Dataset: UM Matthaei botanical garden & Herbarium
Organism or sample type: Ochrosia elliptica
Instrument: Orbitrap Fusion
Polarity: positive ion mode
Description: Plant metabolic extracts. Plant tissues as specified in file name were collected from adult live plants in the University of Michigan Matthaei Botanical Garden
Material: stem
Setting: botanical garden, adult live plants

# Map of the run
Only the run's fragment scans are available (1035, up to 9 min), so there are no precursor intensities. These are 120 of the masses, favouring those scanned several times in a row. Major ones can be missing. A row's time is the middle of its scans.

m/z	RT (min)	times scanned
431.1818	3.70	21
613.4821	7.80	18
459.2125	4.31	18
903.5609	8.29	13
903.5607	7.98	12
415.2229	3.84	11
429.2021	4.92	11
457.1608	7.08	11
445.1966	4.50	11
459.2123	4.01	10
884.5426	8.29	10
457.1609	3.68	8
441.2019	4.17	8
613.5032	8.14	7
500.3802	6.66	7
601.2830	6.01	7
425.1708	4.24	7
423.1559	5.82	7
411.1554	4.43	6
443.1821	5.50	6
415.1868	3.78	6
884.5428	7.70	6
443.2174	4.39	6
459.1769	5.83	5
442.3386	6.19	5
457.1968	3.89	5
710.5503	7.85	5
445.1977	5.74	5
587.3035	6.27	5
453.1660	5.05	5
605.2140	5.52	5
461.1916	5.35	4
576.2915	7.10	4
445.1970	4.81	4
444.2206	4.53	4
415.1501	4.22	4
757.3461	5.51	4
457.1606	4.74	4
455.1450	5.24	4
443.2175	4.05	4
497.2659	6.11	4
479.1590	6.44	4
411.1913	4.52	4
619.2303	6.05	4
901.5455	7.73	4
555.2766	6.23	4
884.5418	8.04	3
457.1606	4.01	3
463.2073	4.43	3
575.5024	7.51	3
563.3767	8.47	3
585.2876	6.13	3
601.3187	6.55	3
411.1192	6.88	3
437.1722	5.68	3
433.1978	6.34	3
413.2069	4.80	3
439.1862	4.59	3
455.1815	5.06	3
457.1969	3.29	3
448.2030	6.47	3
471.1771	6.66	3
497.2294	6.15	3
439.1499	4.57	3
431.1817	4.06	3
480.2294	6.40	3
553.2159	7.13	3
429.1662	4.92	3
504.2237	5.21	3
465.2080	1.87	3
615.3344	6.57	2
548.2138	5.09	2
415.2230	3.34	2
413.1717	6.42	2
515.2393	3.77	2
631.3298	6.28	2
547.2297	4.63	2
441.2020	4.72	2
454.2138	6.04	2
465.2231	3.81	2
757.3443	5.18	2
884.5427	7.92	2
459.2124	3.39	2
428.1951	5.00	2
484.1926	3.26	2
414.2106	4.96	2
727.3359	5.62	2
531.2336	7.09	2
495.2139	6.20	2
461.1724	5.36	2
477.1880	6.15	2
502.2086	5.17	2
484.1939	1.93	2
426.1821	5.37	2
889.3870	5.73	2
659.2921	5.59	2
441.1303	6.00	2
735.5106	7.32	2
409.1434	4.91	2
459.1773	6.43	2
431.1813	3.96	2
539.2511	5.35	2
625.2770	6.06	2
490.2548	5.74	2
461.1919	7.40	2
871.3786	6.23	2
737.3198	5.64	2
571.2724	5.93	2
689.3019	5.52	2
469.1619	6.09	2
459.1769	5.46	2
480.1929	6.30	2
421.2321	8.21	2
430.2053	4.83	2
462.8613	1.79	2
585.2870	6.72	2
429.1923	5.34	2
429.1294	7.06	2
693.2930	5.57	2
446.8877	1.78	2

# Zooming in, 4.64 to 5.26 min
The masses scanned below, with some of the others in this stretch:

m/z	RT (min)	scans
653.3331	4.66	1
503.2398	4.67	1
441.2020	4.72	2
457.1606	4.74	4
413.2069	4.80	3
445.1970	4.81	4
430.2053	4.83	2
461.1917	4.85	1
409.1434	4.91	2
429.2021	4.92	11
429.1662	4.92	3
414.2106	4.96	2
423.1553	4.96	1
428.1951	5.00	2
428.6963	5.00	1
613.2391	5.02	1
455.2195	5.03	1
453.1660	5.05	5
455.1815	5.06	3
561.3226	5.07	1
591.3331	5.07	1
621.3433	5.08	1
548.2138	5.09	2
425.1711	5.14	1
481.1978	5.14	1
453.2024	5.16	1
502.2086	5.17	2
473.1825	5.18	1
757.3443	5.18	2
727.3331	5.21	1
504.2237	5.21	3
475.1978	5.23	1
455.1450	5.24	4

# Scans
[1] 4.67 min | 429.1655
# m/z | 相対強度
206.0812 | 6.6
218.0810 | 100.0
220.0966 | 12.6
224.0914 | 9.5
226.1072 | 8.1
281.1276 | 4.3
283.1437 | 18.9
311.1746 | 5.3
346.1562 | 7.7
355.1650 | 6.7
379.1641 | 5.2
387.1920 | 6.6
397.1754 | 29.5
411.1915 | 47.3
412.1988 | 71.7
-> Best ion formula, uncertain: C22H25N2O7+.

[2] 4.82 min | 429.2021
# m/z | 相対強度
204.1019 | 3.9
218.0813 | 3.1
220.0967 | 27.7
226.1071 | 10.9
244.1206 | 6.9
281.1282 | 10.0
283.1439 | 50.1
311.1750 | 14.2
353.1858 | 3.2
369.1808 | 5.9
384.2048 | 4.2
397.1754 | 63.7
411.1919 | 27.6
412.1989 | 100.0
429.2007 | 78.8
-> Best ion formula, uncertain: C23H29N2O6+.
Peak formulas, by exact mass:
220.0967 = C12H14NO3+
226.1071 = C11H16NO4+
281.1282 = C17H17N2O2+
283.1439 = C17H19N2O2+
311.1750 = C19H23N2O2+
369.1808 = C21H25N2O4+
397.1754 = C22H25N2O5+
411.1919 = C23H27N2O5+
412.1989 = C23H28N2O5+•
429.2007 = C23H29N2O6+ (precursor)

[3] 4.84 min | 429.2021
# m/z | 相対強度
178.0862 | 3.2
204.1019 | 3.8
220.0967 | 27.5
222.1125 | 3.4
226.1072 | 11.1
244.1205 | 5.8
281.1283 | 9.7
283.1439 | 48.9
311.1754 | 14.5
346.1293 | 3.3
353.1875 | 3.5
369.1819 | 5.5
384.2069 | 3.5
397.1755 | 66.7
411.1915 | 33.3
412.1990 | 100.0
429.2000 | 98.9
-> Best ion formula, uncertain: C23H29N2O6+.
Peak formulas, by exact mass:
220.0967 = C12H14NO3+
226.1072 = C11H16NO4+
281.1283 = C17H17N2O2+
283.1439 = C17H19N2O2+
311.1754 = C19H23N2O2+
369.1819 = C21H25N2O4+
397.1755 = C22H25N2O5+
411.1915 = C23H27N2O5+
412.1990 = C23H28N2O5+•
429.2000 = C23H29N2O6+ (precursor)

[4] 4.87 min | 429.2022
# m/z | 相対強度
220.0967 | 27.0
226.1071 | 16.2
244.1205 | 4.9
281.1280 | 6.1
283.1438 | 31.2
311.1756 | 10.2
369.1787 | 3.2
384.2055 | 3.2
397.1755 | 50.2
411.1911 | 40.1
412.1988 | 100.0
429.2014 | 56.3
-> Best ion formula, uncertain: C23H29N2O6+.
Peak formulas, by exact mass:
220.0967 = C12H14NO3+
226.1071 = C11H16NO4+
281.1280 = C17H17N2O2+
283.1438 = C17H19N2O2+
311.1756 = C19H23N2O2+
397.1755 = C22H25N2O5+
411.1911 = C23H27N2O5+
412.1988 = C23H28N2O5+•
429.2014 = C23H29N2O6+ (precursor)

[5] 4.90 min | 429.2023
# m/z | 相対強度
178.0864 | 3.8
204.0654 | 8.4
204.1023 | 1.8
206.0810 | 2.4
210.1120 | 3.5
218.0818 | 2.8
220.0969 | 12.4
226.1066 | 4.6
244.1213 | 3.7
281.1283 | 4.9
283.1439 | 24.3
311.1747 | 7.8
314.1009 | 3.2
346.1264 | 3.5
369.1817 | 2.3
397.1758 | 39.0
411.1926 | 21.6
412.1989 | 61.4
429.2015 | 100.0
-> Best ion formula, uncertain: C23H29N2O6+.
Peak formulas, by exact mass:
178.0864 = C10H12NO2+
204.0654 = C11H10NO3+
210.1120 = C11H16NO3+
218.0818 = C12H12NO3+
220.0969 = C12H14NO3+
226.1066 = C11H16NO4+
281.1283 = C17H17N2O2+
283.1439 = C17H19N2O2+
311.1747 = C19H23N2O2+
397.1758 = C22H25N2O5+
411.1926 = C23H27N2O5+
412.1989 = C23H28N2O5+•
429.2015 = C23H29N2O6+ (precursor)

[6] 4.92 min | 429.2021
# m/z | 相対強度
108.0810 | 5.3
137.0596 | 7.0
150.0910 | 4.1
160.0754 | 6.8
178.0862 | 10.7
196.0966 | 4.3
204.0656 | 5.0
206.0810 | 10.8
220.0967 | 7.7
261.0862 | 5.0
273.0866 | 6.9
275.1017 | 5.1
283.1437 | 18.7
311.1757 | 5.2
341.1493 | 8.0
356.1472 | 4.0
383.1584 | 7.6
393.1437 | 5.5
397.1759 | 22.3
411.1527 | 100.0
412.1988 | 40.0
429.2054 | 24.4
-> C23H29N2O6+; most likely C23H28N2O6 as [M+H]+. No structure assigned.
Peak formulas, by exact mass:
108.0810 = C7H10N+
137.0596 = C8H9O2+
150.0910 = C9H12NO+
160.0754 = C10H10NO+
178.0862 = C10H12NO2+
196.0966 = C10H14NO3+
204.0656 = C11H10NO3+
206.0810 = C11H12NO3+
220.0967 = C12H14NO3+
261.0862 = C13H13N2O4+
273.0866 = C14H13N2O4+
275.1017 = C14H15N2O4+
283.1437 = C17H19N2O2+
311.1757 = C19H23N2O2+
341.1493 = C19H21N2O4+
397.1759 = C22H25N2O5+
412.1988 = C23H28N2O5+•
429.2054 = C23H29N2O6+ (precursor)

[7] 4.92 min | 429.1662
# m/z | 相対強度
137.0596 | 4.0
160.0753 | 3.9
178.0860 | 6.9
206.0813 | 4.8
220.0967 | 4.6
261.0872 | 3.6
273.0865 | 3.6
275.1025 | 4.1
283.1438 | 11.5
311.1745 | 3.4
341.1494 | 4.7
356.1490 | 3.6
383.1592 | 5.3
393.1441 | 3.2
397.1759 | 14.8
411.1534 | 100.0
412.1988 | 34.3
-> C22H25N2O7+; most likely C22H24N2O7 as [M+H]+. No structure assigned.
Peak formulas, by exact mass:
137.0596 = C8H9O2+
178.0860 = C10H12NO2+
206.0813 = C11H12NO3+
220.0967 = C12H14NO3+
275.1025 = C14H15N2O4+
283.1438 = C17H19N2O2+
341.1494 = C19H21N2O4+
383.1592 = C21H23N2O5+
411.1534 = C22H23N2O6+

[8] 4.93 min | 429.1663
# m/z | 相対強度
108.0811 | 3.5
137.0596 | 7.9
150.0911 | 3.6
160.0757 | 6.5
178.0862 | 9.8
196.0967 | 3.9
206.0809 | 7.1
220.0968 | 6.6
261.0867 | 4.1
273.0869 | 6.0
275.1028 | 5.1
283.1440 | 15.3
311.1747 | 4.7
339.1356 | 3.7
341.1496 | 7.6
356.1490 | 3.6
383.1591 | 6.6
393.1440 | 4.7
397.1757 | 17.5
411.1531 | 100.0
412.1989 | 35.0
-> C22H25N2O7+; most likely C22H24N2O7 as [M+H]+. No structure assigned.

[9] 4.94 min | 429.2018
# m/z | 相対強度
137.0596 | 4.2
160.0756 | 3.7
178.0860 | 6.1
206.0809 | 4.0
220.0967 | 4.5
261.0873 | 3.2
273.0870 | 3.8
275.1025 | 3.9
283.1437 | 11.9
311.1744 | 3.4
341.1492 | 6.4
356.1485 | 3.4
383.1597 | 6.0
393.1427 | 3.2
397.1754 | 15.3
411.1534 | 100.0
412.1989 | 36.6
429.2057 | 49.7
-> C23H29N2O6+; most likely C23H28N2O6 as [M+H]+. No structure assigned.

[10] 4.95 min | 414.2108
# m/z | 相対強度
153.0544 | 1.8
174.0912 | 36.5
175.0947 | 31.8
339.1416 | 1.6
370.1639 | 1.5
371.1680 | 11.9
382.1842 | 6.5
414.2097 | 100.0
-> Ion formula C23H29N2O5+; adduct and structure open. The selected precursor is its M+1 isotope peak.

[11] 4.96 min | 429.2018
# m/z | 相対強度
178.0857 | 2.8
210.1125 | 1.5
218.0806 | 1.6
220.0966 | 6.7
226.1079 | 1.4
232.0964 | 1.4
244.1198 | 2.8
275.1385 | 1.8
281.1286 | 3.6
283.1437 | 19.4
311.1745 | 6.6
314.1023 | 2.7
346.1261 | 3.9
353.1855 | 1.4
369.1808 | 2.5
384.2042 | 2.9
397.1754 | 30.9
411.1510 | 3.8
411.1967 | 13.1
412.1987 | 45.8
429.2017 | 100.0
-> Best ion formula, uncertain: C23H29N2O6+.
Peak formulas, by exact mass:
178.0857 = C10H12NO2+
220.0966 = C12H14NO3+
275.1385 = C15H19N2O3+
281.1286 = C17H17N2O2+
283.1437 = C17H19N2O2+
311.1745 = C19H23N2O2+
314.1023 = C17H16NO5+
369.1808 = C21H25N2O4+
397.1754 = C22H25N2O5+
412.1987 = C23H28N2O5+•
429.2017 = C23H29N2O6+ (precursor)

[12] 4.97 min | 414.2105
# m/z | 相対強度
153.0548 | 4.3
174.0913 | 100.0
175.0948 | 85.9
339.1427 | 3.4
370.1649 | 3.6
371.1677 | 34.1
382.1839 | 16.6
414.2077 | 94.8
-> Ion formula C23H29N2O5+; adduct and structure open. The selected precursor is its M+1 isotope peak.

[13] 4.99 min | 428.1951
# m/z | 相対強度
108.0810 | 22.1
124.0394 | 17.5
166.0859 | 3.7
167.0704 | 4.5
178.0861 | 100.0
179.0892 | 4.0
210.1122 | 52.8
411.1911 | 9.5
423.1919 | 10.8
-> Small ions: 124.0394 C6H6NO2+, 108.0810 C7H10N+. Candidate ion formulas, none certain: C17H34NO9S+, score 0.21.

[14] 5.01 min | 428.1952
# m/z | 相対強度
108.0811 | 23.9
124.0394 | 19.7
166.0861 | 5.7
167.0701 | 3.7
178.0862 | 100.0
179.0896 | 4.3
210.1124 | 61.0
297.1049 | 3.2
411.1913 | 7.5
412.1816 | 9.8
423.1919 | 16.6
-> Small ions: 108.0811 C7H10N+. Candidate ion formulas, none certain: C17H34NO9S+, score 0.21.

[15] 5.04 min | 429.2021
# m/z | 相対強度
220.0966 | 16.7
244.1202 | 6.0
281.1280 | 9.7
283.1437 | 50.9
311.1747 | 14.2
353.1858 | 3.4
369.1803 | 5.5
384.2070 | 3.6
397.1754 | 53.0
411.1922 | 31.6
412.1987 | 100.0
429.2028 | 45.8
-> Best ion formula, uncertain: C23H29N2O6+.
Peak formulas, by exact mass:
220.0966 = C12H14NO3+
281.1280 = C17H17N2O2+
283.1437 = C17H19N2O2+
311.1747 = C19H23N2O2+
369.1803 = C21H25N2O4+
397.1754 = C22H25N2O5+
411.1922 = C23H27N2O5+
412.1987 = C23H28N2O5+•
429.2028 = C23H29N2O6+ (precursor)

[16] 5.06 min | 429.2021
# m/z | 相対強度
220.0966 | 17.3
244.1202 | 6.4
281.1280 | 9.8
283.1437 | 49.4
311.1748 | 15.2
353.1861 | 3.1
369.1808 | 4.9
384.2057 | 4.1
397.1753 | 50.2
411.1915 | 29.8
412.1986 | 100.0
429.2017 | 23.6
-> Best ion formula, uncertain: C23H29N2O6+.
Peak formulas, by exact mass:
220.0966 = C12H14NO3+
281.1280 = C17H17N2O2+
283.1437 = C17H19N2O2+
311.1748 = C19H23N2O2+
369.1808 = C21H25N2O4+
397.1753 = C22H25N2O5+
411.1915 = C23H27N2O5+
412.1986 = C23H28N2O5+•
429.2017 = C23H29N2O6+ (precursor)

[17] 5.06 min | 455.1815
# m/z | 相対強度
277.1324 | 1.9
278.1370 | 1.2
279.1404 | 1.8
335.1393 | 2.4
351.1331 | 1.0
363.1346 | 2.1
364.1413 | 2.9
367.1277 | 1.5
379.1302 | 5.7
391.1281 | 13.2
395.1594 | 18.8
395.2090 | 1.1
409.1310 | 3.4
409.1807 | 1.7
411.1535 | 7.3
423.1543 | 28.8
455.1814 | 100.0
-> C24H27N2O7+; most likely C24H26N2O7 as [M+H]+. No structure assigned.
Peak formulas, by exact mass:
277.1324 = C18H17N2O+
335.1393 = C20H19N2O3+
363.1346 = C21H19N2O4+
367.1277 = C20H19N2O5+
379.1302 = C21H19N2O5+
391.1281 = C22H19N2O5+
395.1594 = C22H23N2O5+
411.1535 = C22H23N2O6+
423.1543 = C23H23N2O6+
455.1814 = C24H27N2O7+ (precursor)

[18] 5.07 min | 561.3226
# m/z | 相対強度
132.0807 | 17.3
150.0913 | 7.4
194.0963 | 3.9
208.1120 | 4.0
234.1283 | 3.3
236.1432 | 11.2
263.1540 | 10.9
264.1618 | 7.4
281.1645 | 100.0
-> Best ion formula, uncertain: C36H41N4O2+.
Peak formulas, by exact mass:
132.0807 = C9H10N+
150.0913 = C9H12NO+
208.1120 = C15H14N+
236.1432 = C17H18N+
263.1540 = C18H19N2+
281.1645 = C18H21N2O+

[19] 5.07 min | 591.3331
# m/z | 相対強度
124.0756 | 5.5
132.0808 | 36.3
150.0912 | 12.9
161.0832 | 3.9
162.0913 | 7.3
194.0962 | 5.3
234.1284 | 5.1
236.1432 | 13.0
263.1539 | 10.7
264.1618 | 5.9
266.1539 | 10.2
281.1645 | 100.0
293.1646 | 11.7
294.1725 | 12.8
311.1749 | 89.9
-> Best ion formula, uncertain: C37H43N4O3+.
Peak formulas, by exact mass:
124.0756 = C7H10NO+
132.0808 = C9H10N+
150.0912 = C9H12NO+
162.0913 = C10H12NO+
194.0962 = C14H12N+
234.1284 = C17H16N+
236.1432 = C17H18N+
263.1539 = C18H19N2+
266.1539 = C18H20NO+
281.1645 = C18H21N2O+
293.1646 = C19H21N2O+
294.1725 = C19H22N2O+•
311.1749 = C19H23N2O2+

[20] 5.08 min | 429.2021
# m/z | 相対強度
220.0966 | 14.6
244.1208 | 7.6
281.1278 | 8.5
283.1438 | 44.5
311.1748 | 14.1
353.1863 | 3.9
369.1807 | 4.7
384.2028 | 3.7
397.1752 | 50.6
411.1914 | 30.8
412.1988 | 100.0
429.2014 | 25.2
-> Best ion formula, uncertain: C23H29N2O6+.
Peak formulas, by exact mass:
220.0966 = C12H14NO3+
281.1278 = C17H17N2O2+
283.1438 = C17H19N2O2+
311.1748 = C19H23N2O2+
369.1807 = C21H25N2O4+
397.1752 = C22H25N2O5+
411.1914 = C23H27N2O5+
412.1988 = C23H28N2O5+•
429.2014 = C23H29N2O6+ (precursor)

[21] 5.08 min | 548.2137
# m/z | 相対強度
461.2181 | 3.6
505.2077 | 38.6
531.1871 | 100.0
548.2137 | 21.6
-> Precursor loses NH3 to 531.1871, HNCO to 505.2077.

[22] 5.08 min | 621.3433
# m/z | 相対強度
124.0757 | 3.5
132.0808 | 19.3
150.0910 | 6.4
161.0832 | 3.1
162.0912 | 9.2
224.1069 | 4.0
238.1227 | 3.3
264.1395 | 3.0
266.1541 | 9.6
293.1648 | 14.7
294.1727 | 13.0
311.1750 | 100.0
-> Best ion formula, uncertain: C35H50NaO8+. This ion alone may not settle the call.

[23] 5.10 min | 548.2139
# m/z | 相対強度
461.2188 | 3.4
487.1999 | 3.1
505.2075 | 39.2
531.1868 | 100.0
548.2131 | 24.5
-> Precursor loses NH3 to 531.1868, HNCO to 505.2075.

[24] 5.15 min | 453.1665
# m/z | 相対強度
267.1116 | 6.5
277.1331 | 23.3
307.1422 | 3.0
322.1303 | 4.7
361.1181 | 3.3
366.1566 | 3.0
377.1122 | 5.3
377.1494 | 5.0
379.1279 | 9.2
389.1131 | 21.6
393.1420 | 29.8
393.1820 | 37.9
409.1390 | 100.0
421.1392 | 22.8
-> Precursor loses CH4O to 421.1392, C6H8O6 to 277.1331.

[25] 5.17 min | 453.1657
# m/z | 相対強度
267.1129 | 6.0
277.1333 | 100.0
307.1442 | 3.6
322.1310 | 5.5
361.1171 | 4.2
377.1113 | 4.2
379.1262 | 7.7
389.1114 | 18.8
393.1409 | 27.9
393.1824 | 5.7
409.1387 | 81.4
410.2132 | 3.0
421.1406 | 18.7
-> Precursor loses CH4O to 421.1406, C6H8O6 to 277.1333.

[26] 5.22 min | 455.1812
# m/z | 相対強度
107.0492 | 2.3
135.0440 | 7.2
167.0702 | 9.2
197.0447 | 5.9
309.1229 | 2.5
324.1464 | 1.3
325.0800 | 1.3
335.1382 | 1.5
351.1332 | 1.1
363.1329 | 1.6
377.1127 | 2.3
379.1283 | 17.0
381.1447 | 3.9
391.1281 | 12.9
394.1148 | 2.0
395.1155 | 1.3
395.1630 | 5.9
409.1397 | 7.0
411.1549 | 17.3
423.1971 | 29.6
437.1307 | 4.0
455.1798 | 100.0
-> Ion formula C24H27N2O7+; adduct and structure open. This scan alone may not settle the call.
Peak formulas, by exact mass:
107.0492 = C7H7O+
135.0440 = C8H7O2+
167.0702 = C9H11O3+
197.0447 = C9H9O5+
309.1229 = C18H17N2O3+
335.1382 = C20H19N2O3+
363.1329 = C21H19N2O4+
377.1127 = C21H17N2O5+
379.1283 = C21H19N2O5+
381.1447 = C21H21N2O5+
391.1281 = C22H19N2O5+
409.1397 = C22H21N2O6+
411.1549 = C22H23N2O6+
455.1798 = C24H27N2O7+ (precursor)

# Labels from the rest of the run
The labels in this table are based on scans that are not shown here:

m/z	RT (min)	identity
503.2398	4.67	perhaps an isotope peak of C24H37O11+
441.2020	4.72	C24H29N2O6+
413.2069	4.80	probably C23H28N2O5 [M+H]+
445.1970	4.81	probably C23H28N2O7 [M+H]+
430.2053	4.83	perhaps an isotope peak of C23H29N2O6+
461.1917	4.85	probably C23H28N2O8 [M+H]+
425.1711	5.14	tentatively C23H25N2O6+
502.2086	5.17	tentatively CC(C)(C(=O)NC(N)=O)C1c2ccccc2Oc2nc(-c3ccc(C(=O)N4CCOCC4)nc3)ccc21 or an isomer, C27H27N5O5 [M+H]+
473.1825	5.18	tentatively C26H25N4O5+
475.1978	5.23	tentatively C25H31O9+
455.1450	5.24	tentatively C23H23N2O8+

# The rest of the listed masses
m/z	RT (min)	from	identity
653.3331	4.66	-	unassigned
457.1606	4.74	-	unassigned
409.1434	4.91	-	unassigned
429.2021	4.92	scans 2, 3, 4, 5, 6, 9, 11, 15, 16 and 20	probably C23H28N2O6 [M+H]+
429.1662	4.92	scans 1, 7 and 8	probably C22H24N2O7 [M+H]+
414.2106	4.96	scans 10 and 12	perhaps an isotope peak of C23H29N2O5+
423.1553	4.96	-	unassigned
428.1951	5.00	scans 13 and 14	unassigned
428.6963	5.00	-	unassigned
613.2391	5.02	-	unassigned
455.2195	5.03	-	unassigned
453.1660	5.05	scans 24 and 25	unassigned
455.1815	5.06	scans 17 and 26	probably C24H26N2O7 [M+H]+
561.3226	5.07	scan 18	tentatively C36H41N4O2+
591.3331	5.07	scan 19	tentatively C37H43N4O3+
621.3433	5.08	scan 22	tentatively C35H50NaO8+
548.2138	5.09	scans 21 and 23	unassigned
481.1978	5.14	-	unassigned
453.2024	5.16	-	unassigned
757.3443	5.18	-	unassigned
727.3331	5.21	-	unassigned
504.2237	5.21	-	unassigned